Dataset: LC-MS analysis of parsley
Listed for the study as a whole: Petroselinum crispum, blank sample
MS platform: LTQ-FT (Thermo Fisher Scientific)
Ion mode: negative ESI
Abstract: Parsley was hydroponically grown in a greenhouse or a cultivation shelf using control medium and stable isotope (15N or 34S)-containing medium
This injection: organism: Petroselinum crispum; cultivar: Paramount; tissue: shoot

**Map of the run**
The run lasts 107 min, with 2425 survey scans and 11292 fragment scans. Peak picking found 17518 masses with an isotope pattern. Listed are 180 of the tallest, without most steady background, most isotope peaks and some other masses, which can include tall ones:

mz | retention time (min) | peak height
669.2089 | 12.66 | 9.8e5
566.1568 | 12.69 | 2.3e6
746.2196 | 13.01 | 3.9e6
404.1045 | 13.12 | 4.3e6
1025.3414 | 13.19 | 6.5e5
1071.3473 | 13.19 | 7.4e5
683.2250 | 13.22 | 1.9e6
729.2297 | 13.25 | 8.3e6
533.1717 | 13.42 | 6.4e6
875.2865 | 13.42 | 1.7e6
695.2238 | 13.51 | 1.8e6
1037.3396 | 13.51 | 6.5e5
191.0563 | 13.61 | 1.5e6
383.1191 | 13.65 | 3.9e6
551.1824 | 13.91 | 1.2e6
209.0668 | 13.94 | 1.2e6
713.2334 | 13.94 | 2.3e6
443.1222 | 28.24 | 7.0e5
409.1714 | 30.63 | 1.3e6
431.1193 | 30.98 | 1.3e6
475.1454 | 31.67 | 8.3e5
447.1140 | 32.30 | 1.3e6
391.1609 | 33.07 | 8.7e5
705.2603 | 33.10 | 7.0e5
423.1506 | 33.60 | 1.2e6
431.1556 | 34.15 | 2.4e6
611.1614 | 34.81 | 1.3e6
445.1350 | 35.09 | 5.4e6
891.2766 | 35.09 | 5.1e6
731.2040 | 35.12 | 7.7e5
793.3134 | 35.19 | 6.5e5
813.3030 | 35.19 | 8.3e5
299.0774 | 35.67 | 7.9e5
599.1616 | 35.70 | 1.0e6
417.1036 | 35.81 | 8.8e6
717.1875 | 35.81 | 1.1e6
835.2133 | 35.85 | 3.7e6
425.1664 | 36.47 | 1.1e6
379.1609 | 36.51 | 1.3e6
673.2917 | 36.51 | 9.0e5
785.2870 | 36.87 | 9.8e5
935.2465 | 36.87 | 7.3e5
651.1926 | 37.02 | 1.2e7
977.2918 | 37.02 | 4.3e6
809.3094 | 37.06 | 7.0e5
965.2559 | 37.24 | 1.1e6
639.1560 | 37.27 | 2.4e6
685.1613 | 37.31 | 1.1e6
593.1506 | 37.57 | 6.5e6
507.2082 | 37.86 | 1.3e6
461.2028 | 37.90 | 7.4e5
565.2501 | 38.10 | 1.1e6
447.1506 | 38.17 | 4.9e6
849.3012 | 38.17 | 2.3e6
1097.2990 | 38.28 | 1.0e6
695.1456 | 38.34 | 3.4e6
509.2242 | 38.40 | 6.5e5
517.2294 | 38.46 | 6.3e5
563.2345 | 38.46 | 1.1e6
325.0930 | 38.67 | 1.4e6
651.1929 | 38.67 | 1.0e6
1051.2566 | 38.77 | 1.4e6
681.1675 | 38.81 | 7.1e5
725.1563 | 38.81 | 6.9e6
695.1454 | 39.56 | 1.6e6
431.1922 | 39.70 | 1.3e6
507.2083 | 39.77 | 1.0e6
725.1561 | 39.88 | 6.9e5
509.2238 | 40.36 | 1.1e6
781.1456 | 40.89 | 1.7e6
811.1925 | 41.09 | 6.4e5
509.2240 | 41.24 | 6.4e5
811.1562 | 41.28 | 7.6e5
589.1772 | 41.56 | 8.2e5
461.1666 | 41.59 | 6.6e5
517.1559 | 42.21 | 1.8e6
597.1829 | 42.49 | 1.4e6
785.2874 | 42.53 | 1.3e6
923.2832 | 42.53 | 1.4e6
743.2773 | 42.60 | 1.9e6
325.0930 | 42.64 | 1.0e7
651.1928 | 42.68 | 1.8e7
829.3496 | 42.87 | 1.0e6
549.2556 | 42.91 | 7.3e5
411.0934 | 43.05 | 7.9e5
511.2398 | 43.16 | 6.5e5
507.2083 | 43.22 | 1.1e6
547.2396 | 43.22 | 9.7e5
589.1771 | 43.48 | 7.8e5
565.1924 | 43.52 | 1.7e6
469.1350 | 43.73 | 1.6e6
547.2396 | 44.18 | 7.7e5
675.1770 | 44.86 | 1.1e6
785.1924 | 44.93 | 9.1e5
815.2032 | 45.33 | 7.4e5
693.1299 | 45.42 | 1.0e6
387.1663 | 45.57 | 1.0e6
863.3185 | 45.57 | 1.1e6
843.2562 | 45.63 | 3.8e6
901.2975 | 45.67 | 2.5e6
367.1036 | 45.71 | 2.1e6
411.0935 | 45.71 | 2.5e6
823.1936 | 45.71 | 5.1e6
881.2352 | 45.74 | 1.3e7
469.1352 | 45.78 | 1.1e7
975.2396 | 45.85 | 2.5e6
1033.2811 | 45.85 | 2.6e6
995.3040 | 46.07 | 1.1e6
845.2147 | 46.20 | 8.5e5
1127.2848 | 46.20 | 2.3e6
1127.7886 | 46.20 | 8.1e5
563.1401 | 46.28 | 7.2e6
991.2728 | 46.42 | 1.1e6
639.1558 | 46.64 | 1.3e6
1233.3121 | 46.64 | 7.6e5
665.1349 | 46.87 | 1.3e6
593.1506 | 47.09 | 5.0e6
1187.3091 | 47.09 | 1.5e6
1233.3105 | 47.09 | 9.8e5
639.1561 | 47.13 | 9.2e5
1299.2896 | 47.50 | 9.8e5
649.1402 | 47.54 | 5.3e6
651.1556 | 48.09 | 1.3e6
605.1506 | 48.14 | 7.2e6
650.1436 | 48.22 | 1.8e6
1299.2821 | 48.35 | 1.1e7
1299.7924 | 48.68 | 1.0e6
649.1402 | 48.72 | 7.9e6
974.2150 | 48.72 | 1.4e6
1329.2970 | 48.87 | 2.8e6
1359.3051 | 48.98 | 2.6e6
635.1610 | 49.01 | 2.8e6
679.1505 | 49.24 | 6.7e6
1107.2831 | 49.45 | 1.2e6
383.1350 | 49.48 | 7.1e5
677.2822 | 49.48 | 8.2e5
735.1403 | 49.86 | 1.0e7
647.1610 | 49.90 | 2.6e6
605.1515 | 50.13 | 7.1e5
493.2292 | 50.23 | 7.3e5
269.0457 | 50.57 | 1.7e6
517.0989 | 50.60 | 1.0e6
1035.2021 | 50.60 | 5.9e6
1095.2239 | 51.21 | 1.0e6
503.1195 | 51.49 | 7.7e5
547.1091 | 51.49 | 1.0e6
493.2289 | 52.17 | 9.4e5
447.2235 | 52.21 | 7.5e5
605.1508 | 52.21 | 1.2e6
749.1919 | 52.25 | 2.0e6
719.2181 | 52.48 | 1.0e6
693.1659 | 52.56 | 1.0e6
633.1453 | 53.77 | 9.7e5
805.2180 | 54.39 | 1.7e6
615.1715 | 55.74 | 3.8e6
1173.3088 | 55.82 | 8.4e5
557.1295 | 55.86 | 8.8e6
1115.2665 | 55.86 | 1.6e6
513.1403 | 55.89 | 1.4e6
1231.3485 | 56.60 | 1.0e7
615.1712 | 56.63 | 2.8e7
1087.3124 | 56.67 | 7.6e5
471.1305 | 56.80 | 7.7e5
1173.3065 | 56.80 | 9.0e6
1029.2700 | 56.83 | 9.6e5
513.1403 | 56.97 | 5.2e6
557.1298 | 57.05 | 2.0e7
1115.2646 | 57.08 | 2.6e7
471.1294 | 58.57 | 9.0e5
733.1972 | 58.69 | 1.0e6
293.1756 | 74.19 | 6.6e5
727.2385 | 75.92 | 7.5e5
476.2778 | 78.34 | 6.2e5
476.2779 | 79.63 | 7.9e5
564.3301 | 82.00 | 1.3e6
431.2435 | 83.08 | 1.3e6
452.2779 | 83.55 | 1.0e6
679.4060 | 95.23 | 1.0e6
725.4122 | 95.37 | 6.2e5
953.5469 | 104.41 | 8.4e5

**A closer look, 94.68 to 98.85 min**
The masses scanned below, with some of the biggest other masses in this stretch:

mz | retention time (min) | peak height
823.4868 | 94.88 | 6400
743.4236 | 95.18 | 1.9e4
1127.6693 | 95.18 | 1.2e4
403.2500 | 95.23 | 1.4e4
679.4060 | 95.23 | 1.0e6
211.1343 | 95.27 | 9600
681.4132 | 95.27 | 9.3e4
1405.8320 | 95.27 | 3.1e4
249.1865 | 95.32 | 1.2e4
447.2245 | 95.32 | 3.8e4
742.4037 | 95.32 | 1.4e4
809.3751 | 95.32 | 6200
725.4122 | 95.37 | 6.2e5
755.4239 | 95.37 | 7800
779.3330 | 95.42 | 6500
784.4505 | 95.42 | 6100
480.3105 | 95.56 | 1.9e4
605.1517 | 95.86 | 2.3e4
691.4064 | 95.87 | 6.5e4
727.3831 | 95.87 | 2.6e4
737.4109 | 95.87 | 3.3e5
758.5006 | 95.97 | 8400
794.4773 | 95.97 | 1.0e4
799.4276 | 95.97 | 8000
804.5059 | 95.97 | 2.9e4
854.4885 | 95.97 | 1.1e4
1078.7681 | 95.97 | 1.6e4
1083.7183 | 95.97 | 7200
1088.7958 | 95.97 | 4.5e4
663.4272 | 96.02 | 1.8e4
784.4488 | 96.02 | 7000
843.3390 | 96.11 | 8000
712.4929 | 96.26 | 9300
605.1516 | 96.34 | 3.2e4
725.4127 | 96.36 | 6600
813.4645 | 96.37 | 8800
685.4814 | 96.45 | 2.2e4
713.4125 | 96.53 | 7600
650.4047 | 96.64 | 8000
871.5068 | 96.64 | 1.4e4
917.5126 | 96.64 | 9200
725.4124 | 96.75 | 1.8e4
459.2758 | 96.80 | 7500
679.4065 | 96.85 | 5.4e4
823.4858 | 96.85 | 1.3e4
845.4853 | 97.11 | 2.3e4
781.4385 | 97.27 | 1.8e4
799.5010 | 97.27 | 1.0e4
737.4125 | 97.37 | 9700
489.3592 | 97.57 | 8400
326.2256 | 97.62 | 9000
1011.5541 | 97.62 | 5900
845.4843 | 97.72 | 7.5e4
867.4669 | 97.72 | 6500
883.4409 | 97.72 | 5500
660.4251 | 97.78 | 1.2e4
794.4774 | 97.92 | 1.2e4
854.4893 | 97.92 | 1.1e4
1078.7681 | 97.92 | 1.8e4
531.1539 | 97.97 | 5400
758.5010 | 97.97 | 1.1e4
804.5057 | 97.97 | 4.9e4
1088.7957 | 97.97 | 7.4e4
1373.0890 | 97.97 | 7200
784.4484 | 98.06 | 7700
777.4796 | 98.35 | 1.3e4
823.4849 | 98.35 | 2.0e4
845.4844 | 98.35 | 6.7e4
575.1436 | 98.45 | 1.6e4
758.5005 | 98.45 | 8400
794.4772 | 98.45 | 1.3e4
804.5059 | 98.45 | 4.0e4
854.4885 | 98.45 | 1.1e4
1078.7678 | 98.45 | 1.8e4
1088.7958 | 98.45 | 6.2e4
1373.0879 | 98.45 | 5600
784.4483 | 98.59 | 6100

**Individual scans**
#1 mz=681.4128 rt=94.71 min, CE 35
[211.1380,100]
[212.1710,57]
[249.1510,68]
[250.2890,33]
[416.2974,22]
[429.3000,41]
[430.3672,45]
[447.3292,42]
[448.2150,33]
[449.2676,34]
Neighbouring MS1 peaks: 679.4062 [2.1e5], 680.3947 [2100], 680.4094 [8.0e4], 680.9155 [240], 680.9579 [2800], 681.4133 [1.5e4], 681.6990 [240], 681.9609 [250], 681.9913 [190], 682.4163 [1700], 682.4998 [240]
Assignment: Ranked ion formulas (unconfirmed): C31H63N4O8P2-, score 0.13.

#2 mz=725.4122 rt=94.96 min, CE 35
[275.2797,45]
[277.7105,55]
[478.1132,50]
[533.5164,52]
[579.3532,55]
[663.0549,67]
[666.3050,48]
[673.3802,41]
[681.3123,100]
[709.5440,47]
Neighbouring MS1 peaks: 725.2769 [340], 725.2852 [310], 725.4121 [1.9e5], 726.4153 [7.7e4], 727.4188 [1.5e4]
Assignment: Tentative composition C38H61O13-. Much of the strong signal is not assigned to this ion.

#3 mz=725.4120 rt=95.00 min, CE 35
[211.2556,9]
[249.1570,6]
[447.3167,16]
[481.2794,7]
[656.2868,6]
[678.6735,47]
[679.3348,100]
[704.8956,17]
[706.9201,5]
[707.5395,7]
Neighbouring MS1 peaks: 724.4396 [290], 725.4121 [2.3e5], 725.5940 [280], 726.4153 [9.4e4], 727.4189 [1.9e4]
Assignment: Tentative composition C38H61O13-. Much of the strong signal is not assigned to this ion.

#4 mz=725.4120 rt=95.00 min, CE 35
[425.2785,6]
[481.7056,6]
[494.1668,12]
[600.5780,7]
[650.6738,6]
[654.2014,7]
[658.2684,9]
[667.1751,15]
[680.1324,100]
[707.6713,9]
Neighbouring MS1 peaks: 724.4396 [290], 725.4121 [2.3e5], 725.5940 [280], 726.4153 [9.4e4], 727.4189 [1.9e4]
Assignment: Tentative composition C38H61O13-. Much of the strong signal is not assigned to this ion.

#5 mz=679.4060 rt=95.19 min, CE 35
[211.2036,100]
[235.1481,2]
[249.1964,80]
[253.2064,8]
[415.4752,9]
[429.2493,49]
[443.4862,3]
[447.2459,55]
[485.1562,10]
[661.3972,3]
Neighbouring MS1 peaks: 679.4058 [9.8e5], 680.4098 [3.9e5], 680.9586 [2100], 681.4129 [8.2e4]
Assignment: Tentative composition C37H59O11-. Much of the strong signal is not assigned to this ion.

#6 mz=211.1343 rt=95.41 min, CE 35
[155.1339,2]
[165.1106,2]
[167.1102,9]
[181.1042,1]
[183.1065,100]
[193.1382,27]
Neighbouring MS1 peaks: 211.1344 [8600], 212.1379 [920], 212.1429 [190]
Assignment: Tentative composition C12H19O3-. Much of the strong signal is not assigned to this ion.

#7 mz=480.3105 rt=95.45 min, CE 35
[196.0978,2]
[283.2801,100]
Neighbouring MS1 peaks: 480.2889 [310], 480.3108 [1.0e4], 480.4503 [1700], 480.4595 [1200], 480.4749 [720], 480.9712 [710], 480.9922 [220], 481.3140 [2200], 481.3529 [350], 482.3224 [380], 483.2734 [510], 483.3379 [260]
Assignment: Tentative composition C23H47NO7P-. This scan alone may not settle the call. Much of the strong signal is not assigned to this ion.

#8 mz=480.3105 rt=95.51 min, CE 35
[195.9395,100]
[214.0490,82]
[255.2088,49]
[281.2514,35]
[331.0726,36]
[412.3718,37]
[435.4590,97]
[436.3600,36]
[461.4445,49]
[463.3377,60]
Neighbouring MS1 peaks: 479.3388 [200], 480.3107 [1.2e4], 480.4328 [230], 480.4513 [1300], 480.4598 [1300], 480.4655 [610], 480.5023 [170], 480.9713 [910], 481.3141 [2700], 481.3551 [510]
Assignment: Tentative composition C23H47NO7P-. This scan alone may not settle the call. Much of the strong signal is not assigned to this ion.

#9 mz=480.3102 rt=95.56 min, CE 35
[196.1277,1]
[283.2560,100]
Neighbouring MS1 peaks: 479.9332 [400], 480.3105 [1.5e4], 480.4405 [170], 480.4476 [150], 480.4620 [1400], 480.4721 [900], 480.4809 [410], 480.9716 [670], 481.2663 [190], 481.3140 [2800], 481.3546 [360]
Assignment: Likely the lipid LPE 18:0 (C23H48NO7P, [M-H]-).

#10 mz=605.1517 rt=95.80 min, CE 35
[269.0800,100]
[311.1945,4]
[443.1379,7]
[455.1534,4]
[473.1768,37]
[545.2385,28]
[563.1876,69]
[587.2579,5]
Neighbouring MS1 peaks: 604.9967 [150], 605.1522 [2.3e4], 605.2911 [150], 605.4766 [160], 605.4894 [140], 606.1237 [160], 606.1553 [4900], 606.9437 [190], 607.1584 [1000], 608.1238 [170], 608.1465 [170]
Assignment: Composition C28H29O15-; not identified further. This scan alone may not settle the call. Much of the strong signal is not assigned to this ion.

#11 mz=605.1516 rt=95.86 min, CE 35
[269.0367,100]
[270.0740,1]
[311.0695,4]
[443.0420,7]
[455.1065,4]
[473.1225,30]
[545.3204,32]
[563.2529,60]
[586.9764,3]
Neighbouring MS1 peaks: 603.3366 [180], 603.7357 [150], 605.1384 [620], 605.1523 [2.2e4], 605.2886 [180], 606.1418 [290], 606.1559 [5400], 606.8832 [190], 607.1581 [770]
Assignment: Composition C28H29O15-; not identified further. This scan alone may not settle the call. Much of the strong signal is not assigned to this ion.

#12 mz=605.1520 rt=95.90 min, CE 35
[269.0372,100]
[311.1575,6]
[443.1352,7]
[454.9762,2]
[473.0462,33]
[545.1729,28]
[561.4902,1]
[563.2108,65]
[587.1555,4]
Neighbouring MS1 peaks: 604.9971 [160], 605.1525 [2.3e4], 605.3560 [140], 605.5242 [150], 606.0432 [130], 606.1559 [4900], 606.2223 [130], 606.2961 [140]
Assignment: Composition C28H29O15-; not identified further. This scan alone may not settle the call. Much of the strong signal is not assigned to this ion.

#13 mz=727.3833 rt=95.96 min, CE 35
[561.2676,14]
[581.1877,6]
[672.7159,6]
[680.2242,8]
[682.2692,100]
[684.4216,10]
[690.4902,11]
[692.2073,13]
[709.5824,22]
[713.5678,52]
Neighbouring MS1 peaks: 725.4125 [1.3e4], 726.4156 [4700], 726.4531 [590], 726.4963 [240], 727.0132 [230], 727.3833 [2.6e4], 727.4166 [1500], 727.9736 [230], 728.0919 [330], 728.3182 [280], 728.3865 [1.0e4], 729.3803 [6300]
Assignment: Tentative composition C38H60ClO11-. Another ion of the same compound would help confirm this. Much of the strong signal is not assigned to this ion.

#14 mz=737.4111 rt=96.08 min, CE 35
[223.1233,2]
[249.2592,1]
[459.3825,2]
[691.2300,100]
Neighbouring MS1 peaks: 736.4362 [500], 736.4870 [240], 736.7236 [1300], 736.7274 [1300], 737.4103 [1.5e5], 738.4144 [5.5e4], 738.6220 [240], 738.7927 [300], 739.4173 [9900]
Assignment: Appears at about the same time as scan 13, and the two masses fit one molecule, C38H60O11, as [M+Cl]- there and [M+HCOO]- here. That would make the ion C39H61O13-.

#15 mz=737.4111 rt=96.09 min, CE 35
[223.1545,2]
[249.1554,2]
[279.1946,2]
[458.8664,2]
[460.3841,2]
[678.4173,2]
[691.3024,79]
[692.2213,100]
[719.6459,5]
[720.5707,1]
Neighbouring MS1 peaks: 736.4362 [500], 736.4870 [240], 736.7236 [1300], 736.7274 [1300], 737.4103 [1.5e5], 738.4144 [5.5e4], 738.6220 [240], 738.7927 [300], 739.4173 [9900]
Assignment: Appears at about the same time as scan 13, and the two masses fit one molecule, C38H60O11, as [M+Cl]- there and [M+HCOO]- here. So this ion is probably C39H61O13-.

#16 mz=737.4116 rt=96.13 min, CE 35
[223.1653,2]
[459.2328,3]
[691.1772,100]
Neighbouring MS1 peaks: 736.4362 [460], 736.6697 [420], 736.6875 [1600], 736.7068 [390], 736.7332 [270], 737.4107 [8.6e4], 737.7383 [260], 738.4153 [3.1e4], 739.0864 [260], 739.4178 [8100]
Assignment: Elutes with scan 13, and together they fit one molecule, C38H60O11, as [M+Cl]- there and [M+HCOO]- here. So this ion is probably C39H61O13-.

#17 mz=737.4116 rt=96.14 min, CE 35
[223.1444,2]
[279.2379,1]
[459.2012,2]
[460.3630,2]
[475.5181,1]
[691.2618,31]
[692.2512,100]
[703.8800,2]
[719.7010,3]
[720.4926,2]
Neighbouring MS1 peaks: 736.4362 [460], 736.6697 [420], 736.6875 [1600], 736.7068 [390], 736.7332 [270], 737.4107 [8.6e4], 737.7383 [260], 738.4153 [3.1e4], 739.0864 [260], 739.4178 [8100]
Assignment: Elutes with scan 13, and together they fit one molecule, C38H60O11, as [M+Cl]- there and [M+HCOO]- here. That would make the ion C39H61O13-.

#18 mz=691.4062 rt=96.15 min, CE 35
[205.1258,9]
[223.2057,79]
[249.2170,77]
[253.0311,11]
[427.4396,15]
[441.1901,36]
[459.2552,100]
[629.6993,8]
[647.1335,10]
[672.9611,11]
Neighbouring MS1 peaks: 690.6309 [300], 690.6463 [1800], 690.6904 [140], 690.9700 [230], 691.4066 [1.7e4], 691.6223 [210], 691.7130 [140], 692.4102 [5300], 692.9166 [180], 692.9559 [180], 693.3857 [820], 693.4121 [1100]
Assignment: Comes out with scan 13, and together they fit one molecule, C38H60O11, as [M+Cl]- there and [M-H]- here. So this ion is probably C38H59O11-.

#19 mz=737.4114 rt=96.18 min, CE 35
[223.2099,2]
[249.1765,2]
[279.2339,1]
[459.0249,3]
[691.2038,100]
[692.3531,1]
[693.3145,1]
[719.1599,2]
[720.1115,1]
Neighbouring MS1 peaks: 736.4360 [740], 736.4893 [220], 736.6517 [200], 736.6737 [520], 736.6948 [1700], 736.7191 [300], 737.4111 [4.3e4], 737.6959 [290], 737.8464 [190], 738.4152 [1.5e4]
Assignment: This mass peaks at the same time as that of scan 13, and together they fit one molecule, C38H60O11, as [M+Cl]- there and [M+HCOO]- here. So this ion is probably C39H61O13-.

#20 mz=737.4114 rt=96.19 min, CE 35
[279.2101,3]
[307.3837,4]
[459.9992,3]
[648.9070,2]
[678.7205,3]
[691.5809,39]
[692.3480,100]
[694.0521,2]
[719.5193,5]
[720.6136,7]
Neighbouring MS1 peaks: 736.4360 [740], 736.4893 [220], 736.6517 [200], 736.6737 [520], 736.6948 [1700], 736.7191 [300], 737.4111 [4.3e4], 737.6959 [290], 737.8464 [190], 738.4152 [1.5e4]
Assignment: This mass peaks at the same time as that of scan 13, and together they fit one molecule, C38H60O11, as [M+Cl]- there and [M+HCOO]- here. So this ion is probably C39H61O13-.

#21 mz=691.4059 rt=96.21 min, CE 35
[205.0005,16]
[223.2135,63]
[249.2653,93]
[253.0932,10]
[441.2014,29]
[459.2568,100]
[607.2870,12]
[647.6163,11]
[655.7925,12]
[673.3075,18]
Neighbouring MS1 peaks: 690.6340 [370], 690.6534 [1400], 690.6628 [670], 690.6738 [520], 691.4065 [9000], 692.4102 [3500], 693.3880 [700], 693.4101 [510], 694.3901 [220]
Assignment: This mass peaks at the same time as that of scan 13, and the two masses fit one molecule, C38H60O11, as [M+Cl]- there and [M-H]- here. The ion is then C38H59O11-.

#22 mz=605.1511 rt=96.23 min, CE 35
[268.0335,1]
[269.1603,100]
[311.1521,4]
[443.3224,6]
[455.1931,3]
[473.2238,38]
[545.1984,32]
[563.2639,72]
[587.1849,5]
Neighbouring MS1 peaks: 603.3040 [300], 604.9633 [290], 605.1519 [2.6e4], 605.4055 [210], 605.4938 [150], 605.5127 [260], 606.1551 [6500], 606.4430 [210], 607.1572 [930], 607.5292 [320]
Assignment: Composition C28H29O15-; not identified further. This scan alone may not settle the call. Much of the strong signal is not assigned to this ion.

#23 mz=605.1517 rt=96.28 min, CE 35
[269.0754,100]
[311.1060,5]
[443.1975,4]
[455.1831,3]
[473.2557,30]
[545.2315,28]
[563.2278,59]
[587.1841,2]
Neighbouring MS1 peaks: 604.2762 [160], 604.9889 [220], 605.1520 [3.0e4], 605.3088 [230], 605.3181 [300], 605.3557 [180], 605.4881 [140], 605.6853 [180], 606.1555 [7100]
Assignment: Composition C28H29O15-; not identified further. This scan alone may not settle the call. Much of the strong signal is not assigned to this ion.

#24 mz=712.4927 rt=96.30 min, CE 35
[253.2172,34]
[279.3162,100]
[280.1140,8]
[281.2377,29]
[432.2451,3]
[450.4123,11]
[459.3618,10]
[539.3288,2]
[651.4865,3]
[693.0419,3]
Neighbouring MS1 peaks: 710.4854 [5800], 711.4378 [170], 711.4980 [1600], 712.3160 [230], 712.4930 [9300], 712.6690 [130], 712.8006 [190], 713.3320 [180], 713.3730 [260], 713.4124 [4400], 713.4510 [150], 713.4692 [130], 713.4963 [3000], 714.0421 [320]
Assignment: Tentative composition C39H71NO8P-. Much of the strong signal is not assigned to this ion.

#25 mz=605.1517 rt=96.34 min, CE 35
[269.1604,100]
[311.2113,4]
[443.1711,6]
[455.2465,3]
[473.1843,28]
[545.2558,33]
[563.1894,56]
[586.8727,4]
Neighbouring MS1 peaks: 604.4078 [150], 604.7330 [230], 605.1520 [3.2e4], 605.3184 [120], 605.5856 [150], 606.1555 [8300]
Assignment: Composition C28H29O15-; not identified further. This scan alone may not settle the call.

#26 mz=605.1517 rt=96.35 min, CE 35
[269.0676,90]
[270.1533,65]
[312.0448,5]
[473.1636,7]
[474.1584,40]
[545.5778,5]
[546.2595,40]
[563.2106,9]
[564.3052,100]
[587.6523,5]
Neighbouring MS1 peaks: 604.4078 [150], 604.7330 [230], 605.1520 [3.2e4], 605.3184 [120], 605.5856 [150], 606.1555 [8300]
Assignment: Tentative composition C28H29O15-. Much of the strong signal is not assigned to this ion.

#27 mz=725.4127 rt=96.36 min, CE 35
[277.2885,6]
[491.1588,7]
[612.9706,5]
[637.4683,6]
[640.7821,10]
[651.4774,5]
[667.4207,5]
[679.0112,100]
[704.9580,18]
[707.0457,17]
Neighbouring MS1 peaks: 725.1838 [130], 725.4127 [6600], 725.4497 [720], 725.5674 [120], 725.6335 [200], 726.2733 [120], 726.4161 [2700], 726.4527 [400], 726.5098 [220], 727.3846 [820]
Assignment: Tentative composition C38H61O13-. This scan alone may not settle the call. Much of the strong signal is not assigned to this ion.

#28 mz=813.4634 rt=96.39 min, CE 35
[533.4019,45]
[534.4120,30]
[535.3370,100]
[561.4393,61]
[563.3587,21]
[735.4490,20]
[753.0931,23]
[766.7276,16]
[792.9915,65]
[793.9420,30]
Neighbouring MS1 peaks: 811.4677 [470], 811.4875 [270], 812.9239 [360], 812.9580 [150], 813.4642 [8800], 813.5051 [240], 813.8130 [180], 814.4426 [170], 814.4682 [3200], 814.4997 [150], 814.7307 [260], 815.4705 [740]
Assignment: Tentative composition C42H69O15-.

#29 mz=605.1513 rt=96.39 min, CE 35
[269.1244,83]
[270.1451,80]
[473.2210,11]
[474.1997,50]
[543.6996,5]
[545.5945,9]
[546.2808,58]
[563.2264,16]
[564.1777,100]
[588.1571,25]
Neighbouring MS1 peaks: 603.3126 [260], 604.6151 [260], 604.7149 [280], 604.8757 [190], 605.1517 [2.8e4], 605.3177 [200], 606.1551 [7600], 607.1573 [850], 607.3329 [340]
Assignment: Composition C28H29O15-; not identified further. This scan alone may not settle the call. Much of the strong signal is not assigned to this ion.

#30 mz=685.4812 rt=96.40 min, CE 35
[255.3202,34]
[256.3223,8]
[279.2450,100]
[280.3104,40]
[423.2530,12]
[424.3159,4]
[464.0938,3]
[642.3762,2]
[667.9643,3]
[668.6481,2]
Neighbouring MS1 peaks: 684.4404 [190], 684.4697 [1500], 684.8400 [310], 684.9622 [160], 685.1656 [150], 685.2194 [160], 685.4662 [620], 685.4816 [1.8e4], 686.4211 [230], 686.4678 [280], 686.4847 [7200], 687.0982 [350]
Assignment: Tentative composition C38H70O8P-. This scan alone may not settle the call.
Peak formulas, by exact mass: 423.2530 = C20H40O7P-

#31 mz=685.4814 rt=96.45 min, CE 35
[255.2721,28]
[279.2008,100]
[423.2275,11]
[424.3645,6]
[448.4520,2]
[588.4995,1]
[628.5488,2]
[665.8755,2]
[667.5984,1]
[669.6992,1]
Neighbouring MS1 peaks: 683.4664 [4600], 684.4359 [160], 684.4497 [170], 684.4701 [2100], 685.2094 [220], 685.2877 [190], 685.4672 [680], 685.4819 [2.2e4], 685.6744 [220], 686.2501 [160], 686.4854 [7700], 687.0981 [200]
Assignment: Composition C38H70O8P-; not identified further. This scan alone may not settle the call. Much of the strong signal is not assigned to this ion.

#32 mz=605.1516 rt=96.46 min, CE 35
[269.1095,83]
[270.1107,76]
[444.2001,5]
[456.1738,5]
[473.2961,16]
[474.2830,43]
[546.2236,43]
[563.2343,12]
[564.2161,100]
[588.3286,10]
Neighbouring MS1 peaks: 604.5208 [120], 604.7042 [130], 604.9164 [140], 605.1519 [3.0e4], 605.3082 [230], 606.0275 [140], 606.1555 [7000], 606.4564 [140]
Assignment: Composition C28H29O15-; not identified further. This scan alone may not settle the call. Much of the strong signal is not assigned to this ion.

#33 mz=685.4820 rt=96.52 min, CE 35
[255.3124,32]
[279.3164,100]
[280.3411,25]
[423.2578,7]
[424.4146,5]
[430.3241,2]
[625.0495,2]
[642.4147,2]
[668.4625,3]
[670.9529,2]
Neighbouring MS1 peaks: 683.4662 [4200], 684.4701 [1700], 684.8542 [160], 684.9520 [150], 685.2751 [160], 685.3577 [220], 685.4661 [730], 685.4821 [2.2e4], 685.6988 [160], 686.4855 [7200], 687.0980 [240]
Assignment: Tentative composition C38H70O8P-. This scan alone may not settle the call. Much of the strong signal is not assigned to this ion.

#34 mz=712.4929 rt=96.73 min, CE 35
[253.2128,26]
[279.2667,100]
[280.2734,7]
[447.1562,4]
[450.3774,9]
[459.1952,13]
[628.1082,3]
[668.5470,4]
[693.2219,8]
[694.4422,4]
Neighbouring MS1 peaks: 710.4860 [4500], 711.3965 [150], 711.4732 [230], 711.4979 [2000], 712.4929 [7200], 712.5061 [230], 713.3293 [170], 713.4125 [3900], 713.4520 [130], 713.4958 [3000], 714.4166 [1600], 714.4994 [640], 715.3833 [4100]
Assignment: Tentative composition C39H71NO8P-.

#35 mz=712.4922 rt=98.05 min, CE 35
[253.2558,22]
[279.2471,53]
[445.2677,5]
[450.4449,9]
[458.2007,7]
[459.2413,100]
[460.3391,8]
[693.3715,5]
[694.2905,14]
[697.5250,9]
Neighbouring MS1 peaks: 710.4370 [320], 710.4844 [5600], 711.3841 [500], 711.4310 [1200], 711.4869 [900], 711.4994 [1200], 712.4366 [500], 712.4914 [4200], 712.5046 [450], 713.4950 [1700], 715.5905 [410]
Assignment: Tentative composition C39H71NO8P-.
Peak formulas, by exact mass: 459.2413 = C22H38NO7P-•

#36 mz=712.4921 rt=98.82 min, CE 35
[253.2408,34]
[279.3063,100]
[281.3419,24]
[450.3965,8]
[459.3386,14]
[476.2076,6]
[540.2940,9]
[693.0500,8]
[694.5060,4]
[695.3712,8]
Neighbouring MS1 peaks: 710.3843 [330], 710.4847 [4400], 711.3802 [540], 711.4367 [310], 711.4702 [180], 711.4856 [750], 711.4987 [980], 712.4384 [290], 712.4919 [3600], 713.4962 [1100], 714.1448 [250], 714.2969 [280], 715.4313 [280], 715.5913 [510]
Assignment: A weak lead: PE 34:3, C39H72NO8P, [M-H]-.
Peak formulas, by exact mass: 450.3965 = C28H52NO3-; 279.3063 = C20H39-

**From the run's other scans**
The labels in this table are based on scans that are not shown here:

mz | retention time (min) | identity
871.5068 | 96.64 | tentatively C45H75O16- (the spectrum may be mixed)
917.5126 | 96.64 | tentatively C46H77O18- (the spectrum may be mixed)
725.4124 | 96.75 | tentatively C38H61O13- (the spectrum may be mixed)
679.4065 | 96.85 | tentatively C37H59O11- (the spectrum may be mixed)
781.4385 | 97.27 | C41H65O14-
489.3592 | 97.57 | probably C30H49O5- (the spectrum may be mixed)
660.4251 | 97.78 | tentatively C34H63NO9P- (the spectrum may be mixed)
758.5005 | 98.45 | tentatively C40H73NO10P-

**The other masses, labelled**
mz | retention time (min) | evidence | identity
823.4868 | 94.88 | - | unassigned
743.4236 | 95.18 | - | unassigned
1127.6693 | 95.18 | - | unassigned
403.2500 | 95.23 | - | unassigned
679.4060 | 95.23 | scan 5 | tentatively C37H59O11- (the spectrum may be mixed)
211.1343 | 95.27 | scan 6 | tentatively C12H19O3- (the spectrum may be mixed)
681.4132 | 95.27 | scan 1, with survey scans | probably an isotope peak of 679.4060
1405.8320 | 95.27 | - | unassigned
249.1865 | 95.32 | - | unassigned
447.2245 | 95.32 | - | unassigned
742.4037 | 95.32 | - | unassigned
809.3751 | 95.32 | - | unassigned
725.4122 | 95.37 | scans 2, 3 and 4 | tentatively C38H61O13- (the spectrum may be mixed)
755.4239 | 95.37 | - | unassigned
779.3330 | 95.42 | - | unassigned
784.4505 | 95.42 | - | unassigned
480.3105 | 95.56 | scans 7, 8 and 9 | likely LPE 18:0, C23H48NO7P [M-H]-
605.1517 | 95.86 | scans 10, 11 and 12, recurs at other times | probably C28H29O15- (the spectrum may be mixed) (perhaps background, or a peak's tail)
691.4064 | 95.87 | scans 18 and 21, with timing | probably [M-H]- of the molecule that gives 737.4109 (tentatively C38H60O11)
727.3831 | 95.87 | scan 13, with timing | probably [M+Cl]- of the molecule that gives 737.4109 (tentatively C38H60O11)
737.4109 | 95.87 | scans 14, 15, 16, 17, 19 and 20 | tentatively C39H61O13- (the spectrum may be mixed), which with 691.4064 and 727.3831 fits [M+HCOO]- of C38H60O11
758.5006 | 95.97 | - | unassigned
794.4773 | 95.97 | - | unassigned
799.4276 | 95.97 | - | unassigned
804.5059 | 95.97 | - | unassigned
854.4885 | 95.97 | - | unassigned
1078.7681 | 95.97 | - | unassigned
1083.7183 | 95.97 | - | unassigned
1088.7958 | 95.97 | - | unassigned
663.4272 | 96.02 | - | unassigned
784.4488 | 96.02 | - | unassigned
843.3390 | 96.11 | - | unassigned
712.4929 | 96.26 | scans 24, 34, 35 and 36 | tentatively PE 34:3, C39H72NO8P [M-H]-
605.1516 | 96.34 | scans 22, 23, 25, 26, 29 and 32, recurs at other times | probably C28H29O15- (the spectrum may be mixed) (perhaps background, or a peak's tail)
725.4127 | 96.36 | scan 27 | tentatively C38H61O13- (the spectrum may be mixed)
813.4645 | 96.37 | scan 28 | tentatively C42H69O15-
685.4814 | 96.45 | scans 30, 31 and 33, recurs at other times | tentatively C38H70O8P- (perhaps background, or a peak's tail)
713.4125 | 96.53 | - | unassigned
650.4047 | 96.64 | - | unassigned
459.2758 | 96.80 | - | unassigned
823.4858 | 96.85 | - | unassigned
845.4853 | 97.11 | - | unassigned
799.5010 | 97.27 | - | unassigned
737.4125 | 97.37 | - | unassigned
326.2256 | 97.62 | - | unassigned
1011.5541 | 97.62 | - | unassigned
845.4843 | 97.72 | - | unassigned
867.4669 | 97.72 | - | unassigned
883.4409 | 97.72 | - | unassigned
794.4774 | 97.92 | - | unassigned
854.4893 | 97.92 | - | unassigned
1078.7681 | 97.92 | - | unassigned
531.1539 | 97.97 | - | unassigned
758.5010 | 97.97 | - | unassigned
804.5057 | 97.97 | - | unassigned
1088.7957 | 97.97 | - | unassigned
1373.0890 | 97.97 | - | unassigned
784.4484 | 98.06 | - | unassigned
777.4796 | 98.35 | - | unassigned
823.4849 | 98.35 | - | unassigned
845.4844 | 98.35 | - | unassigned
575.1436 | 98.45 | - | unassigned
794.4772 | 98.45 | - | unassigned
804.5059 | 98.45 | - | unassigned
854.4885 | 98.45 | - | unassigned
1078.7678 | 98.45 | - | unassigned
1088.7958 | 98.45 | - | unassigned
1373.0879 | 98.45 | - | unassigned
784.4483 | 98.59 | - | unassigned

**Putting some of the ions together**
- At 95.87 min, 3 masses probably come from one molecule, C38H60O11: 737.4109 [M+HCOO]-, 691.4064 [M-H]- and 727.3831 [M+Cl]-.